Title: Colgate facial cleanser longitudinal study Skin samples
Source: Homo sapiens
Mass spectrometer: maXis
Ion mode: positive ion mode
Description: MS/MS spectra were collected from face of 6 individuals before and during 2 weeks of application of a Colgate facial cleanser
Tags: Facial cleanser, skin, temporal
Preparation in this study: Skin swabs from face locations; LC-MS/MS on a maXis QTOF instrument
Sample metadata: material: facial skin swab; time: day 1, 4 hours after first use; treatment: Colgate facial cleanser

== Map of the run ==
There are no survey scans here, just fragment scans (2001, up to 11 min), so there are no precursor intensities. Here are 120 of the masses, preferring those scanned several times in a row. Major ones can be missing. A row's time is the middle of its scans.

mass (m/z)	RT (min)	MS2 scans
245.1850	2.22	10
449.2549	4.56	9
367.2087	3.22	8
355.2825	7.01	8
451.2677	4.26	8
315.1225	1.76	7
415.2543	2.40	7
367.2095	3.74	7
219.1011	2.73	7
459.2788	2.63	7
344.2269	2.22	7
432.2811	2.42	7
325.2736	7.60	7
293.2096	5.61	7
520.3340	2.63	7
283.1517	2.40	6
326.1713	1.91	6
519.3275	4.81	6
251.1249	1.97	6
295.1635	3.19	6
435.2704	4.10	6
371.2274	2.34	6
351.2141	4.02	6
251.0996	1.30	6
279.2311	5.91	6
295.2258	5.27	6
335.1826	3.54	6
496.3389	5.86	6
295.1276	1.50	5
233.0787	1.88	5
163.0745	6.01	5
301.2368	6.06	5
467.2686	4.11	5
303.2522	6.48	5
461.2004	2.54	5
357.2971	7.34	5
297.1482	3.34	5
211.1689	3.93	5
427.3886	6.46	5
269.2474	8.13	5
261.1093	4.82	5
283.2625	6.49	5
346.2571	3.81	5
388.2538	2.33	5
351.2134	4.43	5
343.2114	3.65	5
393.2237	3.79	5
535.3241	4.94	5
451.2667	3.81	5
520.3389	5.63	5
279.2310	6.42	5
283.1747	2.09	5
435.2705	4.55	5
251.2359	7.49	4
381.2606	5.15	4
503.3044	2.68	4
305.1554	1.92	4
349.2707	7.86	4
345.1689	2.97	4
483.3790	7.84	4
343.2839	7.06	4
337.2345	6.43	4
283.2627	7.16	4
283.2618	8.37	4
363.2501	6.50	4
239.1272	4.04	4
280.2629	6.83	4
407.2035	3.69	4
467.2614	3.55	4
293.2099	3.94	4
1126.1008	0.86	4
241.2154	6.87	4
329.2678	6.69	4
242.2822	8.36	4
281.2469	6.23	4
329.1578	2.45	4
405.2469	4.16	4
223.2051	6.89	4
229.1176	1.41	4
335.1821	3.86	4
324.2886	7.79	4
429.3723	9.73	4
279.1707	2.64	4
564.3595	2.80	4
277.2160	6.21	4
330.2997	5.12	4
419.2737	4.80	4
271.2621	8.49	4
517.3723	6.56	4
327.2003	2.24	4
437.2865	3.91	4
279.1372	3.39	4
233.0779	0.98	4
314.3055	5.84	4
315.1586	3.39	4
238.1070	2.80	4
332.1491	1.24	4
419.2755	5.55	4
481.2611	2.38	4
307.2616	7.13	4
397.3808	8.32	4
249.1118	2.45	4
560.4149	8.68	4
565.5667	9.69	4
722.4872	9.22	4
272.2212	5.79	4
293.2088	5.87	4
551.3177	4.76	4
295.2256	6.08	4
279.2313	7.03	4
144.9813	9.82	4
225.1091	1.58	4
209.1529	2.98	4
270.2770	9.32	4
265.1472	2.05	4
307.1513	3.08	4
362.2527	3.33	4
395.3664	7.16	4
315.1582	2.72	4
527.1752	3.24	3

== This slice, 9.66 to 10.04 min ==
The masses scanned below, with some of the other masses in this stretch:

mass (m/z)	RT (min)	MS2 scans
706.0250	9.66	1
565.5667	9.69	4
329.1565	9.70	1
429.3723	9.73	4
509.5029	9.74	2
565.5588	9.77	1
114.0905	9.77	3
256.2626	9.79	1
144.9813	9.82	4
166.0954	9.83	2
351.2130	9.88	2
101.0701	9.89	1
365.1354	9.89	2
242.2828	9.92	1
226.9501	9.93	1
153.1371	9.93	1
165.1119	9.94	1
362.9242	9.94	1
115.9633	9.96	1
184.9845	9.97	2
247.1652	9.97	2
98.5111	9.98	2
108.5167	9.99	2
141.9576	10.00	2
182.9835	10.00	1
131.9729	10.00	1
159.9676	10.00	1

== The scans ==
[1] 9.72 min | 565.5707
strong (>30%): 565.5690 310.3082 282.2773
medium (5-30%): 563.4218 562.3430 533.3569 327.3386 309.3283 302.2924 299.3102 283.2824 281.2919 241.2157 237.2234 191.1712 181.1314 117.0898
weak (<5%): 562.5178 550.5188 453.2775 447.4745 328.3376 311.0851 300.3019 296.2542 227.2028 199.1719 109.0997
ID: Tentatively N-[2-(hexadecanoylamino)ethyl]octadecanamide, CCCCCCCCCCCCCCCCCC(=O)NCCNC(=O)CCCCCCCCCCCCCCC or a related isomer (C36H72N2O2, [M+H]+). (p = 0.69).
Peak assignments:
565.5690: precursor
327.3386: C20H43N2O+
310.3082: C20H40NO+
309.3283: C20H41N2+
282.2773: C18H36NO+
241.2157: C15H29O2+
117.0898: C6H13O2+
109.0997: C8H13+

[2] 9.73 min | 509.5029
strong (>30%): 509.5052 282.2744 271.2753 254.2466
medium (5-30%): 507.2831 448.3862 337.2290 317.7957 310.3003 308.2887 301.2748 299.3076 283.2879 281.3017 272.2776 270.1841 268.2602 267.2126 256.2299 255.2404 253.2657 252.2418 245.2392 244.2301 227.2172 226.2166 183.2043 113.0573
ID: Tentative composition C32H65N2O2+. This scan alone may not settle the call.

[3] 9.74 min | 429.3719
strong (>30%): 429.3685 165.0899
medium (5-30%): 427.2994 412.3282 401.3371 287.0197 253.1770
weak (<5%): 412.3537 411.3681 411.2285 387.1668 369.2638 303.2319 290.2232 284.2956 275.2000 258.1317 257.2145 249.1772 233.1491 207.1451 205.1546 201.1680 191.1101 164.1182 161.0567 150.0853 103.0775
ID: Tentative composition C29H49O2+.

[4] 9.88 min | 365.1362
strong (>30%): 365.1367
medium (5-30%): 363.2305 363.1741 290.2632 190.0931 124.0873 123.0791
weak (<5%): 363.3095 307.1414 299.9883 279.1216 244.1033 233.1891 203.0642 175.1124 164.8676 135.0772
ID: Tentative composition C20H22NaO5+. Another ion of the same compound would help confirm this.

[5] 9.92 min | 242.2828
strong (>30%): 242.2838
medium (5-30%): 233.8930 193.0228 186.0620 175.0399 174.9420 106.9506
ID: Tentative composition C16H36N+.

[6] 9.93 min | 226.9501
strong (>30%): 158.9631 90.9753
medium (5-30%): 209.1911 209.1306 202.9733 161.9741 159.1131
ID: Likely salt cluster ion. (p = 0.80)

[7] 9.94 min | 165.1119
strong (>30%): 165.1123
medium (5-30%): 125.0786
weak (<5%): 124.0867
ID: Tentative composition C8H13N4+. This scan alone may not settle the call.

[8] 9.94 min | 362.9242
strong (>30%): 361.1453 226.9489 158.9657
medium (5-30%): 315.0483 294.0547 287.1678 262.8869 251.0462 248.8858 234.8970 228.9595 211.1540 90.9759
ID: Likely salt cluster ion. This scan alone may not settle the call. (p = 0.76)

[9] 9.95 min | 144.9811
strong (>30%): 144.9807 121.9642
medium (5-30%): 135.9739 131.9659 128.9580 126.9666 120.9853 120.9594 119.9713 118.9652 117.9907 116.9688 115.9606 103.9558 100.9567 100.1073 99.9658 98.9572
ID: Tentative composition C2H7ClO3P+. This scan alone may not settle the call. Much of the strong signal is not assigned to this ion.

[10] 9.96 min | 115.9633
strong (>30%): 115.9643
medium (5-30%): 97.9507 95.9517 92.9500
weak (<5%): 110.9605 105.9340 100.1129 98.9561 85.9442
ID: Likely inorganic or metal-containing ion. (p = 0.80)

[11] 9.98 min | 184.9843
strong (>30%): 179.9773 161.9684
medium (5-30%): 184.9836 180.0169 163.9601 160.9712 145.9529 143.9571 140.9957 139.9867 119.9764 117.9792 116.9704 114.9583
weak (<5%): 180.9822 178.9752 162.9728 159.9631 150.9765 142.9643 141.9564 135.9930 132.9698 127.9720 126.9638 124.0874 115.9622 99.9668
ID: Likely inorganic or metal-containing ion. (p = 0.80)

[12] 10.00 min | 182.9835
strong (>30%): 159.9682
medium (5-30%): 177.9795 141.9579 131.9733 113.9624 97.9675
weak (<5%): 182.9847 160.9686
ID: Likely inorganic or metal-containing ion. (p = 0.80)

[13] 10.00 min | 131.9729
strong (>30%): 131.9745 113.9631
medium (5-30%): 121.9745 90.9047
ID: Likely inorganic or metal-containing ion. (p = 0.80)

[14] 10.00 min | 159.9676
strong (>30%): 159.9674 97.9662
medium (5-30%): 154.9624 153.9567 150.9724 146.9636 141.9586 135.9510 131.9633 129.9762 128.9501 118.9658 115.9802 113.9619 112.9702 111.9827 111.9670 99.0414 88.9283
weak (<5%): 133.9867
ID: Likely inorganic or metal-containing ion. This scan alone may not settle the call. (p = 0.70)

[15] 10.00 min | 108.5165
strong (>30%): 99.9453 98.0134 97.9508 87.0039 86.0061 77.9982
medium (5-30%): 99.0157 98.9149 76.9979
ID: Likely inorganic or metal-containing ion. This scan alone may not settle the call. (p = 0.74)

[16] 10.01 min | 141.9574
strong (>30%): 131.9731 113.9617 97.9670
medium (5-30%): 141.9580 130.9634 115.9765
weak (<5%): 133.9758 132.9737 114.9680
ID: Likely inorganic or metal-containing ion. (p = 0.80)

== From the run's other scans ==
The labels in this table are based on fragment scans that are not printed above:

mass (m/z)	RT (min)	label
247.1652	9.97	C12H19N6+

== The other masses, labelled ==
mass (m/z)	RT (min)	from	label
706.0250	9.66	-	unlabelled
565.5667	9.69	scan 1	tentatively N-[2-(hexadecanoylamino)ethyl]octadecanamide or an isomer, C36H72N2O2 [M+H]+, usually a lab contaminant
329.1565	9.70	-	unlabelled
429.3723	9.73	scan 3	tentatively C29H49O2+
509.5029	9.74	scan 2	tentatively C32H65N2O2+
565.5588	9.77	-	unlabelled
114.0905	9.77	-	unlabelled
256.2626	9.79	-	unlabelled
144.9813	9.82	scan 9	tentatively C2H7ClO3P+ (the spectrum may be mixed)
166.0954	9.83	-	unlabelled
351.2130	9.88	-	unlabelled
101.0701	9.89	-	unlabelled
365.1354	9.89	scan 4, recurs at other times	tentatively C20H22NaO5+ (perhaps background, or a peak's tail)
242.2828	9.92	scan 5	tentatively C16H36N+
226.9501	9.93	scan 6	probably a salt cluster ion
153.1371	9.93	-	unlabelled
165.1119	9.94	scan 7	tentatively C8H13N4+
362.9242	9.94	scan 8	probably a salt cluster ion
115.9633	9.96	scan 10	probably an inorganic or metal-containing ion
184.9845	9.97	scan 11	probably an inorganic or metal-containing ion
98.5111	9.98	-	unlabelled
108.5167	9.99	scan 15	probably an inorganic or metal-containing ion
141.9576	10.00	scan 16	probably an inorganic or metal-containing ion
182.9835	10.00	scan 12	probably an inorganic or metal-containing ion
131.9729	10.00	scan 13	probably an inorganic or metal-containing ion
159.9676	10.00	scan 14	probably an inorganic or metal-containing ion